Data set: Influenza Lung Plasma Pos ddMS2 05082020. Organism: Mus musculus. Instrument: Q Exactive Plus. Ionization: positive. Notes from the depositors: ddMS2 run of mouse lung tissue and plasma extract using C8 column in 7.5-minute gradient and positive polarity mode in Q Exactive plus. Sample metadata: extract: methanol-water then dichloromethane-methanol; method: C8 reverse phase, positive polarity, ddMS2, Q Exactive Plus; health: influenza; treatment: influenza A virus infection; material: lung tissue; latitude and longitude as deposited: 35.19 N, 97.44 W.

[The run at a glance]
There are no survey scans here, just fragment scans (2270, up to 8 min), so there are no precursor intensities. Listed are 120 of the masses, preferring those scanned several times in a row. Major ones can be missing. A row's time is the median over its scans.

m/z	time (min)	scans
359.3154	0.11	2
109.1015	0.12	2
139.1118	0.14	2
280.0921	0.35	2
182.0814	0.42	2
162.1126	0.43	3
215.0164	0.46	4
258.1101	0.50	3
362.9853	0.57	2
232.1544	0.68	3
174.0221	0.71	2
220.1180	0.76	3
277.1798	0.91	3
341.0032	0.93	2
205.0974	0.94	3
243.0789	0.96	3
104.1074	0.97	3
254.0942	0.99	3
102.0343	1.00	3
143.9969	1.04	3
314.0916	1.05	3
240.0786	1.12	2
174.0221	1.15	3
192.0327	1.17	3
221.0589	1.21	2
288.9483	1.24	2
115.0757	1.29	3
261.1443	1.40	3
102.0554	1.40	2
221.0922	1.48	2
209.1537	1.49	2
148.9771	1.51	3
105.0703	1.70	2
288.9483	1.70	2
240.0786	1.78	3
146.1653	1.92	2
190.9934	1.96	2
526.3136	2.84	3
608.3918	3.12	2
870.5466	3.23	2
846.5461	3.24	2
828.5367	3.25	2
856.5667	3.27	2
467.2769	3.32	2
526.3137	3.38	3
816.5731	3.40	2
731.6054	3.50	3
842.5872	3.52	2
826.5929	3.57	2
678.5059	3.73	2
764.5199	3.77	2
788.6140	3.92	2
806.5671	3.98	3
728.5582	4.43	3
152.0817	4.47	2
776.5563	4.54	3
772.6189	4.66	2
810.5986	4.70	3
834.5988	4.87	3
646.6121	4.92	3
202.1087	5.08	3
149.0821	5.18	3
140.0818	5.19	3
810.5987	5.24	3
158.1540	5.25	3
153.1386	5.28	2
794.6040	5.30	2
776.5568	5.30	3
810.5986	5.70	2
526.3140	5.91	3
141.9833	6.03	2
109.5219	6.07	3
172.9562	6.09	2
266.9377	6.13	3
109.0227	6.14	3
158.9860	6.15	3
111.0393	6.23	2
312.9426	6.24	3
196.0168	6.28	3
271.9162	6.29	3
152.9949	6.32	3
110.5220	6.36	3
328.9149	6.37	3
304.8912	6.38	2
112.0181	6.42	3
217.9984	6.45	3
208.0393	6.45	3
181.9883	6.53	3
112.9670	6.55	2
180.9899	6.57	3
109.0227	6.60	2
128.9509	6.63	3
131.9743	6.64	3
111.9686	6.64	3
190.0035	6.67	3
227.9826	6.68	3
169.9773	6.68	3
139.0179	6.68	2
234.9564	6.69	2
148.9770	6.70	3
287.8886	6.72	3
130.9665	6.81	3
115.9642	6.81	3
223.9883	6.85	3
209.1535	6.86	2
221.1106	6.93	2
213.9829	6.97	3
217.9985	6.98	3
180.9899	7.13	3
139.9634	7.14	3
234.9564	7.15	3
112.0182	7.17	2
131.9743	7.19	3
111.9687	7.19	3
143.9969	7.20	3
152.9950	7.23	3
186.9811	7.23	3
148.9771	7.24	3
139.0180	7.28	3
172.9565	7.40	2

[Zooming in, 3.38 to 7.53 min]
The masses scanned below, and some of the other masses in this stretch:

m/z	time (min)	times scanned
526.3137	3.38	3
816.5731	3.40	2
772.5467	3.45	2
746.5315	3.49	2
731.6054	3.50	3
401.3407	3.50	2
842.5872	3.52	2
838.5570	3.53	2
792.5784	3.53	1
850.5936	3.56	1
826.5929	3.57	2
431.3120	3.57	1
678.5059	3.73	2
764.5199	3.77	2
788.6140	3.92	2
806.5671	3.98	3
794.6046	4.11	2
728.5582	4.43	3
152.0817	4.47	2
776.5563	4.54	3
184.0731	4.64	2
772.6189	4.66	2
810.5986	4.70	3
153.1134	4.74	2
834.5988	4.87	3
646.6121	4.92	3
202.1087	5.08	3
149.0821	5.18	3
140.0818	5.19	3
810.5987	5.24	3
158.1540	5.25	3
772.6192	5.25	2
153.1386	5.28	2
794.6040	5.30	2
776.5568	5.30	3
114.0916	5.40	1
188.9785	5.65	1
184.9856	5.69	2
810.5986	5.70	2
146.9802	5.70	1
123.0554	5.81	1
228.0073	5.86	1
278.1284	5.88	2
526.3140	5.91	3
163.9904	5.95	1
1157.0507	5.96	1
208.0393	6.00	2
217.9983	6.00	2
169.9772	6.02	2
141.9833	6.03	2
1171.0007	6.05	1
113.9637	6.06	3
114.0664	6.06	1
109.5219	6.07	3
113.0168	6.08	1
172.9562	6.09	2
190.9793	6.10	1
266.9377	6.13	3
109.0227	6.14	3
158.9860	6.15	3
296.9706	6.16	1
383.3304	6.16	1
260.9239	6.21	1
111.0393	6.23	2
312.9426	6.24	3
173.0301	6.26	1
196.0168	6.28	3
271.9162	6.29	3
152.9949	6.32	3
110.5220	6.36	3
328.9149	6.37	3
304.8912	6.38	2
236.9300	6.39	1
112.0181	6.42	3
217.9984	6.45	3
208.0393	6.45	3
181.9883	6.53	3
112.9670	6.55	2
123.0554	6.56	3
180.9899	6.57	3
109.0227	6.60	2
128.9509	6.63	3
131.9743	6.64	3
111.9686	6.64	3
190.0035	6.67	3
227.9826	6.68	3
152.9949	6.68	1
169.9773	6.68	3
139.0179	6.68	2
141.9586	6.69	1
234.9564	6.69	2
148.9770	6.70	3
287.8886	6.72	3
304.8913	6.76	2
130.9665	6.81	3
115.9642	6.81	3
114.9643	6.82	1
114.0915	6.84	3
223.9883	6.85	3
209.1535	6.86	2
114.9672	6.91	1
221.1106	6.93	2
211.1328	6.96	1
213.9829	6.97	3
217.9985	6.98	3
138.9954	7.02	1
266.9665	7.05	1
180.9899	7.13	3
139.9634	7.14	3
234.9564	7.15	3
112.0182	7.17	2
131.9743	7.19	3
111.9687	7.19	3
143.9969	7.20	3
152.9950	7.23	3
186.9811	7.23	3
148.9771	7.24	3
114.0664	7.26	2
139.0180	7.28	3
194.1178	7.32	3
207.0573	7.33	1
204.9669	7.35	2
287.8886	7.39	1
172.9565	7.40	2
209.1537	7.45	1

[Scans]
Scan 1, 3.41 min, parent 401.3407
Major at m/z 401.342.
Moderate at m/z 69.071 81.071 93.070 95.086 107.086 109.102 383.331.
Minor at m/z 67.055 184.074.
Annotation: Neutral formula C27H46O3 ([M+H-H2O]+); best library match cholestan-6-oxo-3,5-diol (LMST01010126), SMILES C1CC2C(CC(=O)C3(O)CC(O)CCC23C)C2CCC(C(C)CCCC(C)C)C12C. (Steroids and steroid derivatives).
Peak formulas, by exact mass: 401.342: C27H45O2+ precursor | 383.331: C27H43O+ loss of H2O | 109.102: C8H13+ | 107.086: C8H11+ | 95.086: C7H11+ | 93.070: C7H9+ | 81.071: C6H9+ | 69.071: C5H9+ | 67.055: C5H7+

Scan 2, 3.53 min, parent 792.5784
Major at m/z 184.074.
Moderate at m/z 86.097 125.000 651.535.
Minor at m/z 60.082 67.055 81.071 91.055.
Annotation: Tentative composition C42H83NO10P+. This ion alone may not settle the call.
Peak formulas, by exact mass: 651.535: C36H76O7P+ | 184.074: C5H15NO4P+ | 125.000: C2H6O4P+ | 86.097: C5H12N+ | 60.082: C3H10N+

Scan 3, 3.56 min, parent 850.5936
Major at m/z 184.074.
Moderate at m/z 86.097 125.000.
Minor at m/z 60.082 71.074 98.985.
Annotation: A weak lead: PC 40:6;O, C48H84NO9P, [M+H]+.
Peak formulas, by exact mass: 184.074: C5H15NO4P+ | 125.000: C2H6O4P+ | 86.097: C5H12N+ | 60.082: C3H10N+

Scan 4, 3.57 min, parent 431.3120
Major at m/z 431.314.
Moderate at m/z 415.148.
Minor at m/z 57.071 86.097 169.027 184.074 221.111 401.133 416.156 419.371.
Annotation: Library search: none. No formula scored well. Small ions: 86.097 C5H12N+, 57.071 C4H9+.

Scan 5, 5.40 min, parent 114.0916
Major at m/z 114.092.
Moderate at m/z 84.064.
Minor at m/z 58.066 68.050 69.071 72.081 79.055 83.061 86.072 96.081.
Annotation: Composition C6H12NO+; not identified further.
Peak formulas, by exact mass: 114.092: C6H12NO+ precursor | 96.081: C6H10N+ loss of H2O | 79.055: C6H7+ loss of H2O + NH3 | 72.081: C4H10N+ loss of C2H2O | 69.071: C5H9+ loss of CH3NO | 68.050: C4H6N+ loss of C2H6O | 58.066: C3H8N+ loss of C3H4O

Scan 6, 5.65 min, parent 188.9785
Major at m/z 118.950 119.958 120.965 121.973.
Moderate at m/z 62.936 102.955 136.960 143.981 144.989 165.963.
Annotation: Likely inorganic or metal-containing ion.

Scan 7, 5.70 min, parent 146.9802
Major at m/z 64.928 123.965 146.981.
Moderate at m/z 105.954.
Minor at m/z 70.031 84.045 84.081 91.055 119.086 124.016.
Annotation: Likely inorganic or metal-containing ion. This scan alone may not settle the call.

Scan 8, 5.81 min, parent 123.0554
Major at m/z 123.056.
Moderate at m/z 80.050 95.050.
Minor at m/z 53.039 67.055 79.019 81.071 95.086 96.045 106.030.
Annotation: [M+H]+ of C6H6N2O; a weak lead is Nicotinamide, NC(=O)c1cccnc1 or something close to it. Likely class: Pyridines and derivatives.
Peak formulas, by exact mass: 123.056: C6H7N2O+ precursor | 106.030: C6H4NO+ loss of NH3 | 96.045: C5H6NO+ loss of HCN | 80.050: C5H6N+ loss of HNCO | 79.019: C5H3O+ loss of CH4N2 | 67.055: C5H7+ loss of CN2O | 53.039: C4H5+ loss of C2H2N2O
Candidates for C6H6N2O [M+H]+, with the chance of each: Nicotinamide, NC(=O)c1cccnc1 (41%) | something else (59%)

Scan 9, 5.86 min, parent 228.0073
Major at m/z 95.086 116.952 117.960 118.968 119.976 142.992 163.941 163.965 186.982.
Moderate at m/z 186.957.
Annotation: Likely inorganic or metal-containing ion. This scan alone may not settle the call.

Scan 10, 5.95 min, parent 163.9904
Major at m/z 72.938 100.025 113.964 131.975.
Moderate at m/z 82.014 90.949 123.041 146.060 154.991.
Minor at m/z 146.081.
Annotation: Likely iron adduct ion: FeC5H6N3+.

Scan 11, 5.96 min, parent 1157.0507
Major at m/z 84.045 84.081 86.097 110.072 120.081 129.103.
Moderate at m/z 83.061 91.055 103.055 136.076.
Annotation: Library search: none. No formula scored well. Small ions: 120.081 C8H10N+, 110.072 C5H8N3+, 103.055 C8H7+, 91.055 C7H7+, 86.097 C5H12N+, 84.081 C5H10N+, 84.045 C4H6NO+, 83.061 C4H7N2+. Commonly read as 120.081 (phenylalanine immonium), 110.072 (histidine immonium), 91.055 (benzyl or tropylium), though other structures fit.

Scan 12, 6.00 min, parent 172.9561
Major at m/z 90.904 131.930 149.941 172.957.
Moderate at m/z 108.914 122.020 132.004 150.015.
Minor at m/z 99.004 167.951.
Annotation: Likely inorganic or metal-containing ion.

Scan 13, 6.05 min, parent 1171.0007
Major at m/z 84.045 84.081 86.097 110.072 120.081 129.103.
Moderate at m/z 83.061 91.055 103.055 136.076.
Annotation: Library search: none. No formula scored well. Small ions: 120.081 C8H10N+, 110.072 C5H8N3+, 103.055 C8H7+, 91.055 C7H7+, 86.097 C5H12N+, 84.081 C5H10N+, 84.045 C4H6NO+, 83.061 C4H7N2+. Commonly read as 120.081 (phenylalanine immonium), 110.072 (histidine immonium), 91.055 (benzyl or tropylium), though other structures fit.

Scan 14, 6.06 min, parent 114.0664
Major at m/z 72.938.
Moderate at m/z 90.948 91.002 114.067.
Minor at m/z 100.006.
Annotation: Tentative composition C4H8N3O+. Some main peaks are unassigned, so the spectrum may be mixed.

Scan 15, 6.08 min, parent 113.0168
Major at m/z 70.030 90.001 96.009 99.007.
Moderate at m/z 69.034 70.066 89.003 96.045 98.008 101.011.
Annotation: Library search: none. No formula scored well.

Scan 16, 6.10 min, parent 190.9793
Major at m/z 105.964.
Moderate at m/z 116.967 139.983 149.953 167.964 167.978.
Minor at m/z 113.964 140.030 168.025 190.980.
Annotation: Likely inorganic or metal-containing ion.

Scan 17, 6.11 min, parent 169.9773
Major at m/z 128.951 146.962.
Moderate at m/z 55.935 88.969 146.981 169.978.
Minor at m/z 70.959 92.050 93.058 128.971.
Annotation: Likely inorganic or metal-containing ion.

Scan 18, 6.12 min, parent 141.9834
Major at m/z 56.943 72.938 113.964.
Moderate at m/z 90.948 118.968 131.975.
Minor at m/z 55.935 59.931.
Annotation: Likely inorganic or metal-containing ion.

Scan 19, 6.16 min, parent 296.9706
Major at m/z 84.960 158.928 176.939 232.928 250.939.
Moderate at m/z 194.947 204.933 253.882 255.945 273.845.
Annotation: Likely inorganic or metal-containing ion.

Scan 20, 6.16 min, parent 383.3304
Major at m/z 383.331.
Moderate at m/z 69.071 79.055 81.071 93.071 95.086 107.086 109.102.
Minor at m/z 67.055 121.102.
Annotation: [M+H]+ of C27H42O; a weak lead is 3,5-cholestadien-7-one, CC(C)CCCC(C)C1CCC2C3C(=O)C=C4C=CCCC4(C)C3CCC12C or something close to it. Likely class: Steroids and steroid derivatives.
Peak formulas, by exact mass: 383.331: C27H43O+ precursor | 121.102: C9H13+ | 109.102: C8H13+ | 107.086: C8H11+ | 95.086: C7H11+ | 93.071: C7H9+ | 81.071: C6H9+ | 79.055: C6H7+ | 69.071: C5H9+ | 67.055: C5H7+
Candidates for C27H42O [M+H]+, with the chance of each: 3,5-cholestadien-7-one, CC(C)CCCC(C)C1CCC2C3C(=O)C=C4C=CCCC4(C)C3CCC12C (32%) | CC(C)CCCC(C)C1CCC2C3=CC=C4CC(=O)CCC4(C)C3CCC21C (20%) | CC(C)CCCC(C)C1CCC2C3=CC(=O)C4CC=CCC4(C)C3CCC21C (6%) | something else (42%)

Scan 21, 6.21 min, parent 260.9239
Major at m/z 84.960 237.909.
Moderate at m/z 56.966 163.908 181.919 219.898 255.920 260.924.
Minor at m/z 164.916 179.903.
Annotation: Likely inorganic or metal-containing ion.

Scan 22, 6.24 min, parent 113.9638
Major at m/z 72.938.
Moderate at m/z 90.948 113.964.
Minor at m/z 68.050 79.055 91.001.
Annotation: Likely iron adduct ion: FeC2H4NO+.

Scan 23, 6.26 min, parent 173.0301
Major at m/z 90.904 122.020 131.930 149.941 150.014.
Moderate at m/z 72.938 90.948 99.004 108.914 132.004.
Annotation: Likely inorganic or metal-containing ion. This scan alone may not settle the call.

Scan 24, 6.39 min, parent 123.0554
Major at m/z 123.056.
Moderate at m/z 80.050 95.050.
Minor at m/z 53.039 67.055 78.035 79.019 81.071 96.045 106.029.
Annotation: [M+H]+ of C6H6N2O; a weak lead is Nicotinamide, NC(=O)c1cccnc1 or something close to it. Likely class: Pyridines and derivatives.
Peak formulas, by exact mass: 123.056: C6H7N2O+ precursor | 106.029: C6H4NO+ loss of NH3 | 96.045: C5H6NO+ loss of HCN | 80.050: C5H6N+ loss of HNCO | 67.055: C5H7+ loss of CN2O | 53.039: C4H5+ loss of C2H2N2O
Candidates for C6H6N2O [M+H]+, with the chance of each: Nicotinamide, NC(=O)c1cccnc1 (41%) | something else (59%)

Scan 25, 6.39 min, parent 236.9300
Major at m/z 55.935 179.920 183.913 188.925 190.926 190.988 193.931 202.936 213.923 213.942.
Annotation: Likely inorganic or metal-containing ion.

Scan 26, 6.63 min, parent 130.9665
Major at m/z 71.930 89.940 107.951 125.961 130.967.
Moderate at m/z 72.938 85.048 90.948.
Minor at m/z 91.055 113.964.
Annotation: Likely inorganic or metal-containing ion.

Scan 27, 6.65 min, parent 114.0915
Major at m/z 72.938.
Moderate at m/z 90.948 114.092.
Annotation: Composition C6H12NO+; not identified further. Some main peaks are unassigned, so the spectrum may be mixed.

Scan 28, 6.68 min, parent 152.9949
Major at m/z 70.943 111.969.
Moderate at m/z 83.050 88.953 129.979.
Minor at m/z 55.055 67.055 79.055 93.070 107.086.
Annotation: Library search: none. No formula scored well.

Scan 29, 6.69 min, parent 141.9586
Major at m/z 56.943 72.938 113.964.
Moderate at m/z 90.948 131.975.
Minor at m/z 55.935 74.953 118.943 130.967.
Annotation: Likely inorganic or metal-containing ion.

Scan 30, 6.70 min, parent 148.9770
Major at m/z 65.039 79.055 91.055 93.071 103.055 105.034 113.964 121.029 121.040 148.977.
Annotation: Likely inorganic or metal-containing ion. This scan alone may not settle the call.

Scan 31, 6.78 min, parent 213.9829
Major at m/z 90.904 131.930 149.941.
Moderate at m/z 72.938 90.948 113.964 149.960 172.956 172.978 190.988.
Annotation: Likely inorganic or metal-containing ion.

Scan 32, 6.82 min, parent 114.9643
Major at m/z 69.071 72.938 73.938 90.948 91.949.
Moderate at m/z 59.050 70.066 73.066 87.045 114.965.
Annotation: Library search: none. No formula scored well.

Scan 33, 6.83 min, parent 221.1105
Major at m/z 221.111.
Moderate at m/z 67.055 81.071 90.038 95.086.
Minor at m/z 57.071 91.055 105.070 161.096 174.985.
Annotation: Likely Xylazine, Cc1cccc(C)c1NC1=NCCCS1 (C12H16N2S, [M+H]+). Likely class: Benzene and substituted derivatives.
Peak formulas, by exact mass: 221.111: C12H17N2S+ precursor | 105.070: C8H9+ from *c1c(C)cccc1C | 95.086: C7H11+ | 91.055: C7H7+ | 90.038: C3H8NS+ | 81.071: C6H9+ | 67.055: C5H7+ | 57.071: C4H9+
Candidates for C12H16N2S [M+H]+, with the chance of each: Xylazine, Cc1cccc(C)c1NC1=NCCCS1 (90%) | something else (10%)

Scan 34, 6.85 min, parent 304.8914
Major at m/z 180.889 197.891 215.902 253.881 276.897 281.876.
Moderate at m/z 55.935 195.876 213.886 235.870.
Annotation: Likely inorganic or metal-containing ion.

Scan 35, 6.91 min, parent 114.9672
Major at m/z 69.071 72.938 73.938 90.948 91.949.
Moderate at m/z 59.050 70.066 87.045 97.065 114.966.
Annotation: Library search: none. No formula scored well.

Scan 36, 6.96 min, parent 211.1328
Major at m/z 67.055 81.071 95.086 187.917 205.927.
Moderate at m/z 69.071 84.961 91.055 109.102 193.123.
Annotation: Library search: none. No formula scored well. Losses from the precursor: H2O to 193.123. Small ions: 109.102 C8H13+, 95.086 C7H11+, 91.055 C7H7+, 81.071 C6H9+, 69.071 C5H9+, 67.055 C5H7+. Commonly read as 91.055 (benzyl or tropylium), though other structures fit.

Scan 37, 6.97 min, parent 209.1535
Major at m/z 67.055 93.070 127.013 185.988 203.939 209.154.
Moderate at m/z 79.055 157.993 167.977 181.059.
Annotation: Tentative composition C13H21O2+.

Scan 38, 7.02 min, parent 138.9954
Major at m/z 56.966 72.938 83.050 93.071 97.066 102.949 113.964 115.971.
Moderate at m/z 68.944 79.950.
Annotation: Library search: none. No formula scored well.

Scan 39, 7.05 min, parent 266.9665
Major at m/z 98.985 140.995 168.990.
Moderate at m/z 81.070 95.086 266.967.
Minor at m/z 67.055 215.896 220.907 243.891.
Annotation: Tentative composition C3H9O10P2+. The call may need more than this one scan.
Peak formulas, by exact mass: 266.967: C3H9O10P2+ precursor | 168.990: C3H6O6P+ loss of H3PO4 | 140.995: C2H6O5P+ | 98.985: H4O4P+
Candidates for C3H8O10P2 [M+H]+, with the chance of each: 2,3-Bisphosphoglyceric acid, O=C(O)C(COP(=O)(O)O)OP(=O)(O)O (31%) | 1,3-Bisphosphoglyceric acid, O=C(OP(=O)(O)O)C(O)COP(=O)(O)O (24%) | phosphono 3-hydroxy-2-phosphonooxypropanoate, O=C(OP(=O)(O)O)C(CO)OP(=O)(O)O (6%) | (1,2-dihydroxy-3-oxo-3-phosphonooxypropyl)phosphonic acid, O=C(OP(=O)(O)O)C(O)C(O)P(=O)(O)O (5%) | something else (34%)

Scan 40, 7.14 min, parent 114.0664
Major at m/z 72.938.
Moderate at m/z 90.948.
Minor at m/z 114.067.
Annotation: Tentative composition C4H8N3O+. Some main peaks are unassigned, so the spectrum may be mixed.

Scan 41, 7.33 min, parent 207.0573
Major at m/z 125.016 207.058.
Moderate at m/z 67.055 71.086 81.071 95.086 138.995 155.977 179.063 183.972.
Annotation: Tentative composition C12H12ClO+. This ion alone may not settle the call.
Peak formulas, by exact mass: 207.058: C12H12ClO+ precursor | 179.063: C11H12Cl+ loss of CO | 138.995: C7H4ClO+ loss of C5H8 | 125.016: C7H6Cl+ loss of C5H6O | 81.071: C6H9+ | 67.055: C5H7+

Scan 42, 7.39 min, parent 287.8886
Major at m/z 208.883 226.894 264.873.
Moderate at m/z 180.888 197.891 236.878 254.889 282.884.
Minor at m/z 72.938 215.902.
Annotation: Likely inorganic or metal-containing ion.

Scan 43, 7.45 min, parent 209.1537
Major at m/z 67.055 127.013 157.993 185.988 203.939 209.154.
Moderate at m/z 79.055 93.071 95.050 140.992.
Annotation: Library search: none. No formula scored well. Small ions: 95.050 C6H7O+, 93.071 C7H9+, 79.055 C6H7+, 67.055 C5H7+.

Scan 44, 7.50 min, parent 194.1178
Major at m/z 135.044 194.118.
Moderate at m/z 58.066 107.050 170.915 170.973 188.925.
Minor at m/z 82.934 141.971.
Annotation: [M]+ of C11H16NO2; a weak lead is (4-carboxyphenyl)methyl-trimethylazanium, C[N+](C)(C)Cc1ccc(C(=O)O)cc1 or something close to it.
Peak formulas, by exact mass: 194.118: C11H16NO2+ precursor | 135.044: C8H7O2+ loss of C3H9N | 107.050: C7H7O+ loss of C4H9NO | 58.066: C3H8N+
Candidates for C11H16NO2 [M]+, with the chance of each: (4-carboxyphenyl)methyl-trimethylazanium, C[N+](C)(C)Cc1ccc(C(=O)O)cc1 (38%) | (3-carboxyphenyl)methyl-trimethylazanium, C[N+](C)(C)Cc1cccc(C(=O)O)c1 (3%) | something else (59%)

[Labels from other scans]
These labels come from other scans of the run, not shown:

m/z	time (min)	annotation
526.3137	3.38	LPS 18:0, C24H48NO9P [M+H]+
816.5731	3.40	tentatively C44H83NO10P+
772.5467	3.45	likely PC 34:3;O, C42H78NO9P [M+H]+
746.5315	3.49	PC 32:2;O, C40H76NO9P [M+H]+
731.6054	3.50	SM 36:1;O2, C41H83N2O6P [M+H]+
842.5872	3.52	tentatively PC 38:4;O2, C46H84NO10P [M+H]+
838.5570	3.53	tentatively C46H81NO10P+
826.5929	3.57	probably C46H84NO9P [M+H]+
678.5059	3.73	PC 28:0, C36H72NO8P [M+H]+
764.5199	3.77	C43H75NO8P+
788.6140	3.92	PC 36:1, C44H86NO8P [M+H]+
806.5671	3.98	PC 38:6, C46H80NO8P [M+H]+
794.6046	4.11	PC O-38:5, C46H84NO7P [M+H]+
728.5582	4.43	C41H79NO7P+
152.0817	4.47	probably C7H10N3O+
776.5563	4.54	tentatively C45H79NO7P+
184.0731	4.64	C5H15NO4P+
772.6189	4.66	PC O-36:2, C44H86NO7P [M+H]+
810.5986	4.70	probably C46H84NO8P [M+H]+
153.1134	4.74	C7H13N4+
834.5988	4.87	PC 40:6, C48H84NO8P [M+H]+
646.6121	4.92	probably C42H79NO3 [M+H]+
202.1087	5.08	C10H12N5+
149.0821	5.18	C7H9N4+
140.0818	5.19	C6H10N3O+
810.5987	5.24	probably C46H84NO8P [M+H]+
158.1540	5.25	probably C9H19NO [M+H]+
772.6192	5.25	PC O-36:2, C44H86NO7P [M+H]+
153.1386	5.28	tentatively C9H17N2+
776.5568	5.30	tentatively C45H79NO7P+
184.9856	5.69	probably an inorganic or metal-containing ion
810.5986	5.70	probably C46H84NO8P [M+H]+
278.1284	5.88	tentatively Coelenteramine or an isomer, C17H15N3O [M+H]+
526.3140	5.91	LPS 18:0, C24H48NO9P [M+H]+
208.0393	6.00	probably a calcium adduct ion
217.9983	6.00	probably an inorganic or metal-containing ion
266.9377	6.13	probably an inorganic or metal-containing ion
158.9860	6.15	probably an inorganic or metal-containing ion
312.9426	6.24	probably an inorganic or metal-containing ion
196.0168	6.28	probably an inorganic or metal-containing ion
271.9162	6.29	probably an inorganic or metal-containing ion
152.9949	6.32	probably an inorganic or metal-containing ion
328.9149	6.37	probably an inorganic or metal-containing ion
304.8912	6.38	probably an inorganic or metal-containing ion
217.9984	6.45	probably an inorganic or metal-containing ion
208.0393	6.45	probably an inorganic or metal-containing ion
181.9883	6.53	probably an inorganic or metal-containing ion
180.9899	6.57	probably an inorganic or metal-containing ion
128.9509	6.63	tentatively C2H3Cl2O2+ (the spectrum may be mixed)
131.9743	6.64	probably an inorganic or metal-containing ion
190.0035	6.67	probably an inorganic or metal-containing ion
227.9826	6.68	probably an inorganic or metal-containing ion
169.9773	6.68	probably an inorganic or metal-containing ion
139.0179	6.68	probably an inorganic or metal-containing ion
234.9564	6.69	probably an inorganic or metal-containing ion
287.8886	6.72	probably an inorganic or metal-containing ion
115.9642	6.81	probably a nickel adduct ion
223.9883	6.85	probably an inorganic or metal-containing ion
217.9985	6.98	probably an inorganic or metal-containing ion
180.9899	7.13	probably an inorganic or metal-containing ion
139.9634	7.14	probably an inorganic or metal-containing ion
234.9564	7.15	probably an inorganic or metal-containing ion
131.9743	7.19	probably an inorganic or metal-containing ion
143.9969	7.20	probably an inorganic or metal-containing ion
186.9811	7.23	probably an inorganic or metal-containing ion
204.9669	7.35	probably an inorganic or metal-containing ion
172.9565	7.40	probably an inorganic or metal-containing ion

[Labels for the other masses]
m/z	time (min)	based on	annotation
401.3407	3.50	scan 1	putatively cholestan-6-oxo-3,5-diol (LMST01010126), C27H46O3 [M+H-H2O]+
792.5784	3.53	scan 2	tentatively C42H83NO10P+
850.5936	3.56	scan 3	tentatively PC 40:6;O, C48H84NO9P [M+H]+
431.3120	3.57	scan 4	unlabelled
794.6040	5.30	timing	probably [M+Na]+ of the molecule that gives 772.6192 (PC O-36:2)
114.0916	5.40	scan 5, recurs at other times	C6H12NO+ (perhaps background, or a peak's tail)
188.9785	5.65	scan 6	probably an inorganic or metal-containing ion
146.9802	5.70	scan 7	probably an inorganic or metal-containing ion
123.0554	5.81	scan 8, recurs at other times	tentatively Nicotinamide or an isomer, C6H6N2O [M+H]+ (perhaps background, or a peak's tail)
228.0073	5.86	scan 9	probably an inorganic or metal-containing ion
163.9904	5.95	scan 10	probably an iron adduct ion
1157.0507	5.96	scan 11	unlabelled
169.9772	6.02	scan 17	probably an inorganic or metal-containing ion
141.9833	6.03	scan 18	probably an inorganic or metal-containing ion
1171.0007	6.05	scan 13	unlabelled
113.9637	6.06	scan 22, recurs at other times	probably an iron adduct ion (perhaps background, or a peak's tail)
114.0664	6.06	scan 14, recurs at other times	tentatively C4H8N3O+ (the spectrum may be mixed) (perhaps background, or a peak's tail)
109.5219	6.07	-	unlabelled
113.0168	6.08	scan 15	unlabelled
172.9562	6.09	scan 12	probably an inorganic or metal-containing ion
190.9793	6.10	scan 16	probably an inorganic or metal-containing ion
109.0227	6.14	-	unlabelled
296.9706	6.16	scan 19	probably an inorganic or metal-containing ion
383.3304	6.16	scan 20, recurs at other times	tentatively 3,5-cholestadien-7-one or an isomer, C27H42O [M+H]+ (perhaps background, or a peak's tail)
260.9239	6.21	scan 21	probably an inorganic or metal-containing ion
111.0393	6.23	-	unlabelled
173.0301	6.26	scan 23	probably an inorganic or metal-containing ion
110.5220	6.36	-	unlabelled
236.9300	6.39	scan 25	probably an inorganic or metal-containing ion
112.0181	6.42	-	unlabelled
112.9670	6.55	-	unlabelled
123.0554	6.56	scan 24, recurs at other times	tentatively Nicotinamide or an isomer, C6H6N2O [M+H]+ (perhaps background, or a peak's tail)
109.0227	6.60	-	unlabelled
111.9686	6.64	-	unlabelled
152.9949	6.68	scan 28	unlabelled
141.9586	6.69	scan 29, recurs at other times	probably an inorganic or metal-containing ion (perhaps background, or a peak's tail)
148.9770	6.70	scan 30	probably an inorganic or metal-containing ion
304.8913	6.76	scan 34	probably an inorganic or metal-containing ion
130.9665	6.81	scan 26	probably an inorganic or metal-containing ion
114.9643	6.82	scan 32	unlabelled
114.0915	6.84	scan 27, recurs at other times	probably C6H12NO+ (the spectrum may be mixed) (perhaps background, or a peak's tail)
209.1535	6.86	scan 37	tentatively C13H21O2+
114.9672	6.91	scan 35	unlabelled
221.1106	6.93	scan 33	likely Xylazine, C12H16N2S [M+H]+
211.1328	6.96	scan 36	unlabelled
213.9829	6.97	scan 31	probably an inorganic or metal-containing ion
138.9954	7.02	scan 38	unlabelled
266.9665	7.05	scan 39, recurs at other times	tentatively C3H9O10P2+ (perhaps background, or a peak's tail)
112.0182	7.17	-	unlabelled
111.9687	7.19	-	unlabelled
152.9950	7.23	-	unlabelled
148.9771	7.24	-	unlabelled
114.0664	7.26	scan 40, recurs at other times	tentatively C4H8N3O+ (the spectrum may be mixed) (perhaps background, or a peak's tail)
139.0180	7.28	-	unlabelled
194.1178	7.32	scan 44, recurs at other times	tentatively (4-carboxyphenyl)methyl-trimethylazanium or an isomer, C11H16NO2 [M]+, usually a lab contaminant (perhaps background, or a peak's tail)
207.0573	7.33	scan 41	tentatively C12H12ClO+
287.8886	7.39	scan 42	probably an inorganic or metal-containing ion
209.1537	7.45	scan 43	unlabelled

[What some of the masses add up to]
- At 5.25 min, 2 masses probably come from one molecule, PC O-36:2 (C44H86NO7P): 772.6192 [M+H]+ and 794.6040 [M+Na]+.